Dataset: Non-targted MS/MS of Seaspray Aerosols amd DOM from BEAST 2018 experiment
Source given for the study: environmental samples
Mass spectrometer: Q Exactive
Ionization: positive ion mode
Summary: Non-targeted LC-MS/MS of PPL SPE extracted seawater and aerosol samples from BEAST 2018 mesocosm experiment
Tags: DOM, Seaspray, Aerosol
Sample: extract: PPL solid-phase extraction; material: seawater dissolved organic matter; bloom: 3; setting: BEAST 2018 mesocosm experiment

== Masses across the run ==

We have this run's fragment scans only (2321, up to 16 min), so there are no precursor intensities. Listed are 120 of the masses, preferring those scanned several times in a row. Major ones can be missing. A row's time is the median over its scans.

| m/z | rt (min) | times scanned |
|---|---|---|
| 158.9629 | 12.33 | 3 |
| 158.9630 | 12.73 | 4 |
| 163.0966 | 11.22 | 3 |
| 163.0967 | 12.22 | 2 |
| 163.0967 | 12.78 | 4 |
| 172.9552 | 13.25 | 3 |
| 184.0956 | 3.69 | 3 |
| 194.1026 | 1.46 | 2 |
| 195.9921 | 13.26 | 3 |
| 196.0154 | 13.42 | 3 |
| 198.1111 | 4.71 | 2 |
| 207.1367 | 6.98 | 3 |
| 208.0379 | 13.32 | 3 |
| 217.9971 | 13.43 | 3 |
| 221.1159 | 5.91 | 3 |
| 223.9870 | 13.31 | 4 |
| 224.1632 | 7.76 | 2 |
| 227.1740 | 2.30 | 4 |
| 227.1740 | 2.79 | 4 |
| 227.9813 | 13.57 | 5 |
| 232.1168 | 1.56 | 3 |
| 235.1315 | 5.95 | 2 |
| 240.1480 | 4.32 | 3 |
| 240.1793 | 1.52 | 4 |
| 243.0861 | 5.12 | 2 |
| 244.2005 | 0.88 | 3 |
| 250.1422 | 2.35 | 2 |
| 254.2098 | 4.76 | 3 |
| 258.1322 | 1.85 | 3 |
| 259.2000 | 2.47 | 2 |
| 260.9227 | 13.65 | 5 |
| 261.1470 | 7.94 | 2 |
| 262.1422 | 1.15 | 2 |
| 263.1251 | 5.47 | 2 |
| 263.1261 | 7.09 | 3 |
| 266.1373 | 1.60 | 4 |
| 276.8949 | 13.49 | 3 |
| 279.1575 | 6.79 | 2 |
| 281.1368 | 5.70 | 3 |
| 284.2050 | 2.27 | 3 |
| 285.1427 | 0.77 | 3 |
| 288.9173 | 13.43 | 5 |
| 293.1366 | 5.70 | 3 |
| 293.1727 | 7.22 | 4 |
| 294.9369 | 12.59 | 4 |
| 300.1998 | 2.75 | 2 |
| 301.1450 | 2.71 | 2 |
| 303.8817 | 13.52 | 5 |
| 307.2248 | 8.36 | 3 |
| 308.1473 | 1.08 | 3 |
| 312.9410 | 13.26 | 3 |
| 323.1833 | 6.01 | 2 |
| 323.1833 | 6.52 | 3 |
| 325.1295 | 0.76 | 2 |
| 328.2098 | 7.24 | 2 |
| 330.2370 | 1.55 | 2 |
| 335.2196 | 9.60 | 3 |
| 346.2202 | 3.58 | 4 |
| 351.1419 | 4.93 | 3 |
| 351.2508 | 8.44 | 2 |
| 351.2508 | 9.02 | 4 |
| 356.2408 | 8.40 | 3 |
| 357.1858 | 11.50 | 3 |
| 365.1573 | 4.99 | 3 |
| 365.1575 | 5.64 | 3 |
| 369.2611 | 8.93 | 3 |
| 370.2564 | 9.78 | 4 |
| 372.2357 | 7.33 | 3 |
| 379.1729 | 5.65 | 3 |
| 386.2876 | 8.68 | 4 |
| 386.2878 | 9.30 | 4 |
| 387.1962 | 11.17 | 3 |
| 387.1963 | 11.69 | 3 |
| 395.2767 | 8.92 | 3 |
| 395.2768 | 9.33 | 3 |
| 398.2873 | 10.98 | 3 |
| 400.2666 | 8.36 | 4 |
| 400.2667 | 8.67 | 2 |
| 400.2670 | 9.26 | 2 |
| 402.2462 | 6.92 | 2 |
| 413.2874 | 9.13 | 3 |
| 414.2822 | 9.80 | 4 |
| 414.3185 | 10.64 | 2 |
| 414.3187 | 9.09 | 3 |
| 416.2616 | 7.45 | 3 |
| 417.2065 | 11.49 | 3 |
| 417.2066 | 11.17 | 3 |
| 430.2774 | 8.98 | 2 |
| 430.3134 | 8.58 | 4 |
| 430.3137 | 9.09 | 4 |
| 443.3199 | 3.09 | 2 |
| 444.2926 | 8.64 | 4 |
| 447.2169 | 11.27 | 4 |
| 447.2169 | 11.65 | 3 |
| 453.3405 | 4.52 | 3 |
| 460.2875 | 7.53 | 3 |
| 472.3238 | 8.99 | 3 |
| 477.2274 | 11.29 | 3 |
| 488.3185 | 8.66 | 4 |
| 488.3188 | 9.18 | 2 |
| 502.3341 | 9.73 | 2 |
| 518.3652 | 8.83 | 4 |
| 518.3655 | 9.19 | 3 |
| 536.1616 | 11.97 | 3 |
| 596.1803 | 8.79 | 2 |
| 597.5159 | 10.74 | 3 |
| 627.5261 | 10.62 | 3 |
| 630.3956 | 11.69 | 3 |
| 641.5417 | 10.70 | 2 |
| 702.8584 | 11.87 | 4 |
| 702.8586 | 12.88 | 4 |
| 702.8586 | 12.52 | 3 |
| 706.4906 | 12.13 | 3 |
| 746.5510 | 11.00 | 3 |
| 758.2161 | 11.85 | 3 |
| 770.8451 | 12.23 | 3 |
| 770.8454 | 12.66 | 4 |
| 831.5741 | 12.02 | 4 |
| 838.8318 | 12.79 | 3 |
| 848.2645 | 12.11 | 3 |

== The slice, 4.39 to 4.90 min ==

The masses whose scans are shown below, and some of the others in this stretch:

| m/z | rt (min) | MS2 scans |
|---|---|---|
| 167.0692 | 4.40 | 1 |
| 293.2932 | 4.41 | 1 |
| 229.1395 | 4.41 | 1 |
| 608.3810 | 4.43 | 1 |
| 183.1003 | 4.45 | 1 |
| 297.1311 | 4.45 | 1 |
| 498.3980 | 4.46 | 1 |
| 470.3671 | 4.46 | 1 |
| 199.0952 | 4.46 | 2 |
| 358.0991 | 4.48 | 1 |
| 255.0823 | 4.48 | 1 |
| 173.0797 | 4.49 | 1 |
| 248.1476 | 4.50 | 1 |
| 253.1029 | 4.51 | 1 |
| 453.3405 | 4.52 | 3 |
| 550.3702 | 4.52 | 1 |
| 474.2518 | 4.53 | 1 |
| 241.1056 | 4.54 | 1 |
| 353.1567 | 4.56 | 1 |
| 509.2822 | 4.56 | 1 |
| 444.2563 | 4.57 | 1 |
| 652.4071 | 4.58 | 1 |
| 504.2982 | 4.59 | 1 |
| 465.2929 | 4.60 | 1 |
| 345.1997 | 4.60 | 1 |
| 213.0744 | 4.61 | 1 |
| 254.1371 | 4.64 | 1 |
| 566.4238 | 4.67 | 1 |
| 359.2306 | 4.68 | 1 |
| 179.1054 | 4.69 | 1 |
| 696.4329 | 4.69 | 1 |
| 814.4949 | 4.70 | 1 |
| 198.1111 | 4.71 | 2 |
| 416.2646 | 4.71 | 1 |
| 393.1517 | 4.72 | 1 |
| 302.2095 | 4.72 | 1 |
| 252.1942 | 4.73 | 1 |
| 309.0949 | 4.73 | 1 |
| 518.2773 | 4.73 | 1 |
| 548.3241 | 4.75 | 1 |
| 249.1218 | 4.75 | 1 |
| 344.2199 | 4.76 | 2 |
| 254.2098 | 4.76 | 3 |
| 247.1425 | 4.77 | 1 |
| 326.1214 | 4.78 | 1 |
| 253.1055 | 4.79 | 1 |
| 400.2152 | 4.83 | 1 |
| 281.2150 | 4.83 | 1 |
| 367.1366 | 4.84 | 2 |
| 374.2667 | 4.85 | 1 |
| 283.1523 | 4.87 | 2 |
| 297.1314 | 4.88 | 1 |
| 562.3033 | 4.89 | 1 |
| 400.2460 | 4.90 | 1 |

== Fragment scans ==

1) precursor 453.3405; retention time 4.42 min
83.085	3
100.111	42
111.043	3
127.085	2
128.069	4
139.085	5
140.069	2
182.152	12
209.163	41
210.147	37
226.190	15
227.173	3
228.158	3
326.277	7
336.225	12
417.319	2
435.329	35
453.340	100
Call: Composition C24H45N4O4+; not identified further. (p = 1.00).
Fragment ions: m/z 453.340 C24H45N4O4+ (precursor); m/z 435.329 C24H43N4O3+; m/z 417.319 C24H41N4O2+; m/z 336.225 C18H30N3O3+; m/z 326.277 C18H36N3O2+; m/z 228.158 C12H22NO3+; m/z 227.173 C12H23N2O2+; m/z 226.190 C12H24N3O+; m/z 210.147 C12H20NO2+; m/z 209.163 C12H21N2O+; m/z 182.152 C11H20NO+; m/z 140.069 C7H10NO2+; m/z 139.085 C7H11N2O+; m/z 128.069 C6H10NO2+; m/z 127.085 C6H11N2O+; m/z 111.043 C6H7O2+; m/z 100.111 C6H14N+; m/z 83.085 C6H11+

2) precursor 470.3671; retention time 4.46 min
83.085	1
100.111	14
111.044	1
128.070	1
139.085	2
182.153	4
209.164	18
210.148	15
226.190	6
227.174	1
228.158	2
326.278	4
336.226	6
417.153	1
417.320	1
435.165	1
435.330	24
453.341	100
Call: [M+NH4]+ of C24H44N4O4; best candidate, uncertain: O=C1CCCCC(=O)NCCCCCCNC(=O)CCCCC(=O)NCCCCCCN1. (p = 0.68).
Fragment ions: m/z 453.341 C24H45N4O4+; m/z 435.330 C24H43N4O3+; m/z 226.190 C12H24N3O+; m/z 210.148 C12H20NO2+; m/z 209.164 C12H21N2O+; m/z 182.153 C11H20NO+; m/z 100.111 C6H14N+
Ranked candidates for C24H44N4O4 [M+NH4]+: O=C1CCCCC(=O)NCCCCCCNC(=O)CCCCC(=O)NCCCCCCN1 (0.68); none of these (0.32)

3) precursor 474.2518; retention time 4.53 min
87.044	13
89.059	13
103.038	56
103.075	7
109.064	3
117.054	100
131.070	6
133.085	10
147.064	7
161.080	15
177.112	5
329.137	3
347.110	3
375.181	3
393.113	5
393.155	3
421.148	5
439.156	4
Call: [M+NH4]+ of C19H36O12; a weak lead is COC(=O)COCCOCCOCCOCCOCCOCCOCCOCC(=O)O or something close to it. (p = 0.51).
Fragment ions: m/z 177.112 C8H17O4+; m/z 161.080 C7H13O4+; m/z 147.064 C6H11O4+; m/z 133.085 C6H13O3+; m/z 131.070 C6H11O3+; m/z 117.054 C5H9O3+; m/z 103.075 C5H11O2+; m/z 103.038 C4H7O3+; m/z 89.059 C4H9O2+; m/z 87.044 C4H7O2+
Ranked candidates for C19H36O12 [M+NH4]+: COC(=O)COCCOCCOCCOCCOCCOCCOCCOCC(=O)O (0.21); none of these (0.79)

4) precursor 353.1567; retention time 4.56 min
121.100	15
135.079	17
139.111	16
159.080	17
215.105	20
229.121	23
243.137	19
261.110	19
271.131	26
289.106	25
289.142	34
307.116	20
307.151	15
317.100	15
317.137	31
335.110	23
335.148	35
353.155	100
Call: Ion C18H25O7+, likely [M+H]+ of C18H24O7; structure open. (p = 0.94).
Fragment ions: m/z 353.155 C18H25O7+ (precursor); m/z 317.137 C18H21O5+; m/z 307.151 C17H23O5+; m/z 307.116 C16H19O6+; m/z 289.142 C17H21O4+; m/z 289.106 C16H17O5+; m/z 271.131 C17H19O3+; m/z 261.110 C15H17O4+; m/z 243.137 C16H19O2+; m/z 229.121 C15H17O2+; m/z 215.105 C14H15O2+; m/z 159.080 C11H11O+; m/z 139.111 C9H15O+; m/z 135.079 C9H11O+; m/z 121.100 C9H13+

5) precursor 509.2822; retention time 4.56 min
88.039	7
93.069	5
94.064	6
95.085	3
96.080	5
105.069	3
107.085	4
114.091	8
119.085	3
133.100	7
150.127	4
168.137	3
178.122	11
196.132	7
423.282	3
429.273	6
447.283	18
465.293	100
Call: Tentative composition C26H41N2O8+. (p = 0.65).
Fragment ions: m/z 465.293 C25H41N2O6+; m/z 447.283 C25H39N2O5+; m/z 429.273 C25H37N2O4+; m/z 196.132 C11H18NO2+; m/z 178.122 C11H16NO+; m/z 133.100 C10H13+; m/z 114.091 C6H12NO+; m/z 96.080 C6H10N+; m/z 94.064 C6H8N+; m/z 93.069 C7H9+; m/z 88.039 C3H6NO2+

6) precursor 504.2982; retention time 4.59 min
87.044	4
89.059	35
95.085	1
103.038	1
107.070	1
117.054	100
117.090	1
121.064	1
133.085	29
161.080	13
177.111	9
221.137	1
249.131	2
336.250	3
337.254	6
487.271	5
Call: Likely COC(=O)COCCOCCOCCOCCOCCOCCOCCOCCOCCO (C21H42O12, [M+NH4]+). (p = 0.78).
Fragment ions: m/z 487.271 C21H43O12+; m/z 177.111 C8H17O4+; m/z 161.080 C7H13O4+; m/z 133.085 C6H13O3+; m/z 117.054 C5H9O3+; m/z 89.059 C4H9O2+
Ranked candidates for C21H42O12 [M+NH4]+: COC(=O)COCCOCCOCCOCCOCCOCCOCCOCCOCCO (0.78); none of these (0.22)

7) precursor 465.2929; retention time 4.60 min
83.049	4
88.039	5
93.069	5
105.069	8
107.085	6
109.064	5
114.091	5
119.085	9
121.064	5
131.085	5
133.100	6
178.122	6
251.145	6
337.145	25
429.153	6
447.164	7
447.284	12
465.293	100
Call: Small ions: 133.100 C10H13+, 131.085 C10H11+, 121.064 C8H9O+, 119.085 C9H11+, 114.091 C6H12NO+, 109.064 C7H9O+, 107.085 C8H11+, 105.069 C8H9+, 93.069 C7H9+, 88.039 C3H6NO2+, 83.049 C5H7O+.

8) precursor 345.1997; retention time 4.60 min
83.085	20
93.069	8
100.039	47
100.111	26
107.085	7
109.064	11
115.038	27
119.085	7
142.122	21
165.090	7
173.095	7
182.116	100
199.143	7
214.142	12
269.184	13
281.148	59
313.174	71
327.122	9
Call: [M+H]+ of C16H28N2O6; best candidate, uncertain: COC(=O)CCC(=O)NCCCCCCNC(=O)CCC(=O)OC. (p = 0.67).
Fragment ions: m/z 313.174 C15H25N2O5+; m/z 281.148 C14H21N2O4+; m/z 269.184 C14H25N2O3+; m/z 214.142 C11H20NO3+; m/z 199.143 C10H19N2O2+; m/z 182.116 C10H16NO2+; m/z 173.095 C12H13O+; m/z 165.090 C10H13O2+; m/z 142.122 C8H16NO+; m/z 119.085 C9H11+; m/z 115.038 C5H7O3+; m/z 109.064 C7H9O+; m/z 107.085 C8H11+; m/z 100.111 C6H14N+; m/z 100.039 C4H6NO2+; m/z 93.069 C7H9+; m/z 83.085 C6H11+
Ranked candidates for C16H28N2O6 [M+H]+: COC(=O)CCC(=O)NCCCCCCNC(=O)CCC(=O)OC (0.67); none of these (0.33)

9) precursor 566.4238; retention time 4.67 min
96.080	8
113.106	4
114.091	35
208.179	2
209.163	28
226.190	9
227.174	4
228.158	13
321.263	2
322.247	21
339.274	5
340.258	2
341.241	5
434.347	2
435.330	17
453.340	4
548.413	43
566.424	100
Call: [M+H]+ of C30H55N5O5; best candidate, uncertain: O=C1CCCCCNC(=O)CCCCCNC(=O)CCCCCNC(=O)CCCCCNC(=O)CCCCCN1. (p = 0.58).
Fragment ions: m/z 566.424 C30H56N5O5+ (precursor); m/z 548.413 C30H54N5O4+; m/z 453.340 C24H45N4O4+; m/z 435.330 C24H43N4O3+; m/z 434.347 C24H44N5O2+; m/z 341.241 C18H33N2O4+; m/z 339.274 C18H35N4O2+; m/z 322.247 C18H32N3O2+; m/z 321.263 C18H33N4O+; m/z 228.158 C12H22NO3+; m/z 227.174 C12H23N2O2+; m/z 226.190 C12H24N3O+; m/z 209.163 C12H21N2O+; m/z 208.179 C12H22N3+; m/z 114.091 C6H12NO+; m/z 113.106 C6H13N2+; m/z 96.080 C6H10N+
Ranked candidates for C30H55N5O5 [M+H]+: O=C1CCCCCNC(=O)CCCCCNC(=O)CCCCCNC(=O)CCCCCNC(=O)CCCCCN1 (0.58); none of these (0.42)

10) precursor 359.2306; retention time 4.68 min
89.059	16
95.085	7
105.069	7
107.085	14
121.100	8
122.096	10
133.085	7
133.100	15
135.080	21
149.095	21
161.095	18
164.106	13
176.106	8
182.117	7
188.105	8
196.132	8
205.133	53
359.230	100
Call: Ion C21H31N2O3+, likely [M+H]+ of C21H30N2O3; structure open. (p = 0.80).
Fragment ions: m/z 359.230 C21H31N2O3+ (precursor); m/z 205.133 C12H17N2O+; m/z 196.132 C11H18NO2+; m/z 188.105 C12H14NO+; m/z 182.117 C10H16NO2+; m/z 176.106 C11H14NO+; m/z 164.106 C10H14NO+; m/z 161.095 C11H13O+; m/z 149.095 C10H13O+; m/z 135.080 C9H11O+; m/z 133.100 C10H13+; m/z 122.096 C8H12N+; m/z 121.100 C9H13+; m/z 107.085 C8H11+; m/z 105.069 C8H9+; m/z 95.085 C7H11+

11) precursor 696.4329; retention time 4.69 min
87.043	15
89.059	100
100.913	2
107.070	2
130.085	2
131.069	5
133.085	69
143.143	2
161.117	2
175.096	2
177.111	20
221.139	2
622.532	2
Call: Likely HO-PEG15-OH, OCCOCCOCCOCCOCCOCCOCCOCCOCCOCCOCCOCCOCCOCCOCCO (C30H62O16, [M+NH4]+). (p = 0.89). Class: Organooxygen compounds.
Fragment ions: m/z 177.111 C8H17O4+; m/z 133.085 C6H13O3+; m/z 131.069 C6H11O3+; m/z 89.059 C4H9O2+; m/z 87.043 C4H7O2+
Ranked candidates for C30H62O16 [M+NH4]+: HO-PEG15-OH, OCCOCCOCCOCCOCCOCCOCCOCCOCCOCCOCCOCCOCCOCCOCCO (0.89); none of these (0.11)

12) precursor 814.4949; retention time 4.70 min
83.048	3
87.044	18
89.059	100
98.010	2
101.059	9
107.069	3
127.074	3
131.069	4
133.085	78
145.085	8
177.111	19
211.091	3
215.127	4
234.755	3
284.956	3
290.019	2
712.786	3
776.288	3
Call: Ion C35H76NO19+, likely [M+NH4]+ of C35H72O19; structure open. (p = 0.90).
Fragment ions: m/z 177.111 C8H17O4+; m/z 145.085 C7H13O3+; m/z 133.085 C6H13O3+; m/z 101.059 C5H9O2+; m/z 89.059 C4H9O2+; m/z 87.044 C4H7O2+
Ranked candidates for C35H72O19 [M+NH4]+: OCCOCCOCCOCCOCCOCCOCCOCCOCCOCCOCCOCCOCCOCCOCCOCCOCC(O)CO (in silico) (0.08); OCCOCCOCCOCCOCC(COCCOCCOCCO)(COCCOCCOCCOCCO)COCCOCCOCCOCCO (0.05); none of these (0.87)

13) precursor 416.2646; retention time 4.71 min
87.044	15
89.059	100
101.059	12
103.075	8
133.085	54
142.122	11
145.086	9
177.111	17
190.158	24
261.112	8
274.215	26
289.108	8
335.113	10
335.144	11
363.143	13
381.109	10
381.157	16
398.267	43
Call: Small ions: 142.122 C8H16NO+, 133.085 C6H13O3+, 103.075 C5H11O2+, 101.059 C5H9O2+, 89.059 C4H9O2+, 87.044 C4H7O2+.

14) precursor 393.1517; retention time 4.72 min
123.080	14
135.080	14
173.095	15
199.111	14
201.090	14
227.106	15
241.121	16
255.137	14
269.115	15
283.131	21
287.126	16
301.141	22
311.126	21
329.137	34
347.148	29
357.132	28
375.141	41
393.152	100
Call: Neutral losses: H2O to 375.141, 2 H2O to 357.132, CH2O2 to 347.148, CH2O2 + H2O to 329.137. Small ions: 135.080 C9H11O+, 123.080 C8H11O+.

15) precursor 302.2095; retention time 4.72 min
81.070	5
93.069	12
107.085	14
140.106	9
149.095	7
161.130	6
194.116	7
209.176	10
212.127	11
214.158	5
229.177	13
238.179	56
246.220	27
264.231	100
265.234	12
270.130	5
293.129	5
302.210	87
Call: Tentative composition C19H28NO2+.

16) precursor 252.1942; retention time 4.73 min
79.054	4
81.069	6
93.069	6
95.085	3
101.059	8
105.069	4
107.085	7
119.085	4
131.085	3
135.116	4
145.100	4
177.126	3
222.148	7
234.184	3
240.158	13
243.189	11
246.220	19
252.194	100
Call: Tentative composition C15H26NO2+. (p = 0.72).
Fragment ions: m/z 252.194 C15H26NO2+ (precursor); m/z 234.184 C15H24NO+; m/z 222.148 C13H20NO2+; m/z 177.126 C12H17O+; m/z 135.116 C10H15+; m/z 131.085 C10H11+; m/z 119.085 C9H11+; m/z 107.085 C8H11+; m/z 105.069 C8H9+; m/z 101.059 C5H9O2+; m/z 95.085 C7H11+; m/z 93.069 C7H9+; m/z 81.069 C6H9+; m/z 79.054 C6H7+

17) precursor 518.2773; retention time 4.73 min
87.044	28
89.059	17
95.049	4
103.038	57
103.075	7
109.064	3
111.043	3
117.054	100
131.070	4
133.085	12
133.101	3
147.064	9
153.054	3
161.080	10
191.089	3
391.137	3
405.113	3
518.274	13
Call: [M+NH4]+ of C21H40O13; best candidate, uncertain: COC(=O)COCCOCCOCCOCCOCCOCCOCCOCCOCC(=O)O. (p = 0.65).
Fragment ions: m/z 518.274 C21H44NO13+ (precursor); m/z 161.080 C7H13O4+; m/z 147.064 C6H11O4+; m/z 133.085 C6H13O3+; m/z 131.070 C6H11O3+; m/z 117.054 C5H9O3+; m/z 103.075 C5H11O2+; m/z 103.038 C4H7O3+; m/z 89.059 C4H9O2+; m/z 87.044 C4H7O2+
Ranked candidates for C21H40O13 [M+NH4]+: COC(=O)COCCOCCOCCOCCOCCOCCOCCOCCOCC(=O)O (0.65); none of these (0.35)

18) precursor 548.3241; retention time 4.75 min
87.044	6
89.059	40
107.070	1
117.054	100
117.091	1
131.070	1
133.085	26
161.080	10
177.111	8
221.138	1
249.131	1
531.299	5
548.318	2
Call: Likely COC(=O)COCCOCCOCCOCCOCCOCCOCCOCCOCCOCCO (C23H46O13, [M+NH4]+). (p = 0.73).
Fragment ions: m/z 548.318 C23H50NO13+ (precursor); m/z 531.299 C23H47O13+; m/z 177.111 C8H17O4+; m/z 161.080 C7H13O4+; m/z 133.085 C6H13O3+; m/z 117.054 C5H9O3+; m/z 89.059 C4H9O2+; m/z 87.044 C4H7O2+
Ranked candidates for C23H46O13 [M+NH4]+: COC(=O)COCCOCCOCCOCCOCCOCCOCCOCCOCCOCCO (0.73); O=C(O)CCOCCOCCOCCOCCOCCOCCOCCOCCOCCOCCO (0.04); none of these (0.23)

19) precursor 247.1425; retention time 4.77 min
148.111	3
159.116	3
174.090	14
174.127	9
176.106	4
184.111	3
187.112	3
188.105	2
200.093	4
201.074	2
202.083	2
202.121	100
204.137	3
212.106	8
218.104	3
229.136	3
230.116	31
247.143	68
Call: Composition C14H19N2O2+; not identified further. (p = 1.00).
Fragment ions: m/z 247.143 C14H19N2O2+ (precursor); m/z 230.116 C14H16NO2+; m/z 212.106 C14H14NO+; m/z 202.121 C13H16NO+; m/z 176.106 C11H14NO+; m/z 174.127 C12H16N+; m/z 174.090 C11H12NO+

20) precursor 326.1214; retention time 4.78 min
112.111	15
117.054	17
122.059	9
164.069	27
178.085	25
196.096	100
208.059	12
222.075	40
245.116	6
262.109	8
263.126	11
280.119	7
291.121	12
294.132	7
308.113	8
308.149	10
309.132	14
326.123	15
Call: Ion C15H20NO7+, likely [M+H]+ of C15H19NO7; structure open. (p = 0.85).
Fragment ions: m/z 326.123 C15H20NO7+ (precursor); m/z 222.075 C11H12NO4+; m/z 208.059 C10H10NO4+; m/z 196.096 C10H14NO3+; m/z 178.085 C10H12NO2+; m/z 164.069 C9H10NO2+; m/z 122.059 C7H8NO+; m/z 117.054 C5H9O3+; m/z 112.111 C7H14N+

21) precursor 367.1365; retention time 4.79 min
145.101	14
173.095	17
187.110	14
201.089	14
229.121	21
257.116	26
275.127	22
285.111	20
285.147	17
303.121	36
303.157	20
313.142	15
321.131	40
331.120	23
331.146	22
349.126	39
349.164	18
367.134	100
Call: Ion C18H23O8+, likely [M+H]+ of C18H22O8; structure open. (p = 0.87).
Fragment ions: m/z 367.134 C18H23O8+ (precursor); m/z 349.126 C18H21O7+; m/z 321.131 C17H21O6+; m/z 303.121 C17H19O5+; m/z 285.111 C17H17O4+; m/z 275.127 C16H19O4+; m/z 257.116 C16H17O3+; m/z 229.121 C15H17O2+; m/z 201.089 C13H13O2+; m/z 187.110 C13H15O+; m/z 173.095 C12H13O+; m/z 145.101 C11H13+

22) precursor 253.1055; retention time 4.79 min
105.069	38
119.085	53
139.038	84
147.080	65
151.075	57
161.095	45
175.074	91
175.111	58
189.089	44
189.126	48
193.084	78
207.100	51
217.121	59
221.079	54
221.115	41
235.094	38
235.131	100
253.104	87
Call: Composition C13H17O5+; not identified further. (p = 1.00).
Fragment ions: m/z 253.104 C13H17O5+ (precursor); m/z 235.094 C13H15O4+; m/z 221.079 C12H13O4+; m/z 207.100 C12H15O3+; m/z 193.084 C11H13O3+; m/z 189.089 C12H13O2+; m/z 175.111 C12H15O+; m/z 175.074 C11H11O2+; m/z 161.095 C11H13O+; m/z 151.075 C9H11O2+; m/z 147.080 C10H11O+; m/z 139.038 C7H7O3+; m/z 119.085 C9H11+; m/z 105.069 C8H9+

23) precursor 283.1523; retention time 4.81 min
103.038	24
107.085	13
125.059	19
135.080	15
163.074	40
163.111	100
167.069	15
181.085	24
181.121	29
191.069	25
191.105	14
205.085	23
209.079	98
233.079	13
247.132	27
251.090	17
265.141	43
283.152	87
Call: Composition C15H23O5+; not identified further. (p = 1.00).
Fragment ions: m/z 283.152 C15H23O5+ (precursor); m/z 265.141 C15H21O4+; m/z 247.132 C15H19O3+; m/z 209.079 C11H13O4+; m/z 205.085 C12H13O3+; m/z 191.105 C12H15O2+; m/z 181.121 C11H17O2+; m/z 181.085 C10H13O3+; m/z 167.069 C9H11O3+; m/z 163.111 C11H15O+; m/z 163.074 C10H11O2+; m/z 135.080 C9H11O+; m/z 125.059 C7H9O2+; m/z 107.085 C8H11+; m/z 103.038 C4H7O3+

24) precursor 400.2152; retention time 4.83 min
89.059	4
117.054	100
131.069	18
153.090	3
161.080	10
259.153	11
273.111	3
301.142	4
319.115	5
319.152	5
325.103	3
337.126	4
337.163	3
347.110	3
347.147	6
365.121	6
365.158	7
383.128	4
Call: [M+NH4]+ of C16H30O10; a weak lead is COC(=O)COCCOCCOCCOCCOCCOCC(=O)OC or something close to it. (p = 0.51).
Fragment ions: m/z 259.153 C13H23O5+; m/z 161.080 C7H13O4+; m/z 131.069 C6H11O3+; m/z 117.054 C5H9O3+; m/z 89.059 C4H9O2+
Ranked candidates for C16H30O10 [M+NH4]+: COC(=O)COCCOCCOCCOCCOCCOCC(=O)OC (0.07); O=C(O)CCOCCOCCOCCOCCOCCOCCC(=O)O (0.07); none of these (0.86)

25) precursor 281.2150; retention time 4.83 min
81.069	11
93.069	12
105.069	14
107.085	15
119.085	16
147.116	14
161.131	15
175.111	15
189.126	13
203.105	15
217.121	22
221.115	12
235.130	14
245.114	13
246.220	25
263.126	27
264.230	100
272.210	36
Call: Small ions: 81.069 C6H9+.

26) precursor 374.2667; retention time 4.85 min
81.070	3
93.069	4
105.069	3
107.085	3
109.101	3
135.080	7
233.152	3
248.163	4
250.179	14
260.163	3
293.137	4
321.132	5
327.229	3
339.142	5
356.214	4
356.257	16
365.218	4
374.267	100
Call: Ion C23H36NO3+, likely [M+H]+ of C23H35NO3; structure open. (p = 0.85).
Fragment ions: m/z 374.267 C23H36NO3+ (precursor); m/z 356.257 C23H34NO2+; m/z 327.229 C22H31O2+; m/z 260.163 C16H22NO2+; m/z 250.179 C15H24NO2+; m/z 248.163 C15H22NO2+; m/z 233.152 C15H21O2+; m/z 135.080 C9H11O+; m/z 109.101 C8H13+; m/z 107.085 C8H11+; m/z 105.069 C8H9+; m/z 93.069 C7H9+; m/z 81.070 C6H9+

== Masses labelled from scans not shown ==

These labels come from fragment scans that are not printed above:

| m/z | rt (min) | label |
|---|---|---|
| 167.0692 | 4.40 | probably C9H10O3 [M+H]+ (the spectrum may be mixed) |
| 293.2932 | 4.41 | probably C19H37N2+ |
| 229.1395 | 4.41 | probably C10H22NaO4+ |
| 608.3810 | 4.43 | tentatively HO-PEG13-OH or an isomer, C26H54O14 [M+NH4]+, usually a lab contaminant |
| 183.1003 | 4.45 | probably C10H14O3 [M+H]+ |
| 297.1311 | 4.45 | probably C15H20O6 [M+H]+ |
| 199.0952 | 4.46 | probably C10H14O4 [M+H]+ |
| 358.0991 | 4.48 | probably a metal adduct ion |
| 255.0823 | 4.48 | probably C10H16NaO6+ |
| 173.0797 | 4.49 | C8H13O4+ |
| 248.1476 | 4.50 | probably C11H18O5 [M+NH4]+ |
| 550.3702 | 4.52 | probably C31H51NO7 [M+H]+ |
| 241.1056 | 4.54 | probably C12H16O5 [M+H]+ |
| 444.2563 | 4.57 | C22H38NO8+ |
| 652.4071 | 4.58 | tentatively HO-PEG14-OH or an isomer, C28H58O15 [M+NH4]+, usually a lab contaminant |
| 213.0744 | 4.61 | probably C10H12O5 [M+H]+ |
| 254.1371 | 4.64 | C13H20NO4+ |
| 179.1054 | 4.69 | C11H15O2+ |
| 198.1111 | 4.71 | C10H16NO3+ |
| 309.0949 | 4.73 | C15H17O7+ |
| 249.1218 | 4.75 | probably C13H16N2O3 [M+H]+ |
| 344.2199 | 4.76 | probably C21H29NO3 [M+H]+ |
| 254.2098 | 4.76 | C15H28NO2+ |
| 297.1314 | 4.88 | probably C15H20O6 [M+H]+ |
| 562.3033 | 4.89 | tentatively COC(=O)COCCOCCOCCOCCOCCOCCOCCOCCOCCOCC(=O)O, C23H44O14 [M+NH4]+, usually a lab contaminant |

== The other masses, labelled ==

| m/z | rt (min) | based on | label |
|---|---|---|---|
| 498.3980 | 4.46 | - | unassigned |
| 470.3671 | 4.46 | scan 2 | tentatively O=C1CCCCC(=O)NCCCCCCNC(=O)CCCCC(=O)NCCCCCCN1, C24H44N4O4 [M+NH4]+, usually a lab contaminant |
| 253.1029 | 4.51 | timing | probably [M+Na]+ of the molecule that gives 248.1476 (C11H18O5) |
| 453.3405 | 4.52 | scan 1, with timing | probably [M+H]+ of the molecule that gives 470.3671 (tentatively O=C1CCCCC(=O)NCCCCCCNC(=O)CCCCC(=O)NCCCCCCN1), usually a lab contaminant |
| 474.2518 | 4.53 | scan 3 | tentatively COC(=O)COCCOCCOCCOCCOCCOCCOCCOCC(=O)O or an isomer, C19H36O12 [M+NH4]+, usually a lab contaminant |
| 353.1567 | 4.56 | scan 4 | probably C18H24O7 [M+H]+ |
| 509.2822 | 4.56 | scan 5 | tentatively C26H41N2O8+ |
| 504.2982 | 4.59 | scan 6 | likely COC(=O)COCCOCCOCCOCCOCCOCCOCCOCCOCCO, C21H42O12 [M+NH4]+, usually a lab contaminant |
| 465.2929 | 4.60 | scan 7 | unassigned |
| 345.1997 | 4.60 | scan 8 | tentatively COC(=O)CCC(=O)NCCCCCCNC(=O)CCC(=O)OC, C16H28N2O6 [M+H]+, usually a lab contaminant |
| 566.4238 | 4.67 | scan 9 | tentatively O=C1CCCCCNC(=O)CCCCCNC(=O)CCCCCNC(=O)CCCCCNC(=O)CCCCCN1, C30H55N5O5 [M+H]+, usually a lab contaminant |
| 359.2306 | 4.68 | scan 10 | probably C21H30N2O3 [M+H]+ |
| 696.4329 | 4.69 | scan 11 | likely HO-PEG15-OH, C30H62O16 [M+NH4]+, usually a lab contaminant |
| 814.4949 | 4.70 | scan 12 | probably C35H72O19 [M+NH4]+ |
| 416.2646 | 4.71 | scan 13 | unassigned |
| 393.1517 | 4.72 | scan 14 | unassigned |
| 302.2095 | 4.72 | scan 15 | tentatively C19H28NO2+ |
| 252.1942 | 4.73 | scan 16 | tentatively C15H26NO2+ |
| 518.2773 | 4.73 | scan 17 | tentatively COC(=O)COCCOCCOCCOCCOCCOCCOCCOCCOCC(=O)O, C21H40O13 [M+NH4]+, usually a lab contaminant |
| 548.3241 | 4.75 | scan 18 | likely COC(=O)COCCOCCOCCOCCOCCOCCOCCOCCOCCOCCO, C23H46O13 [M+NH4]+, usually a lab contaminant |
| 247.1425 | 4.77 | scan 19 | C14H19N2O2+ |
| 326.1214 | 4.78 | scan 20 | probably C15H19NO7 [M+H]+ |
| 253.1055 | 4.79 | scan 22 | C13H17O5+ |
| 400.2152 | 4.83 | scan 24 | tentatively COC(=O)COCCOCCOCCOCCOCCOCC(=O)OC or an isomer, C16H30O10 [M+NH4]+, usually a lab contaminant |
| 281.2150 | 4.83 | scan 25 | unassigned |
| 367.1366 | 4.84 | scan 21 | probably C18H22O8 [M+H]+ |
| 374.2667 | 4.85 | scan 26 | probably C23H35NO3 [M+H]+ |
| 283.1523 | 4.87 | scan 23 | C15H23O5+ |
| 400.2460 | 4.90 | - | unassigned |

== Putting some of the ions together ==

- At 4.46 min, 2 masses probably come from one molecule, tentatively O=C1CCCCC(=O)NCCCCCCNC(=O)CCCCC(=O)NCCCCCCN1 (C24H44N4O4), usually a lab contaminant: 470.3671 [M+NH4]+ and 453.3405 [M+H]+.
- At 4.50 min, 2 masses probably come from one molecule, C11H18O5: 248.1476 [M+NH4]+ and 253.1029 [M+Na]+.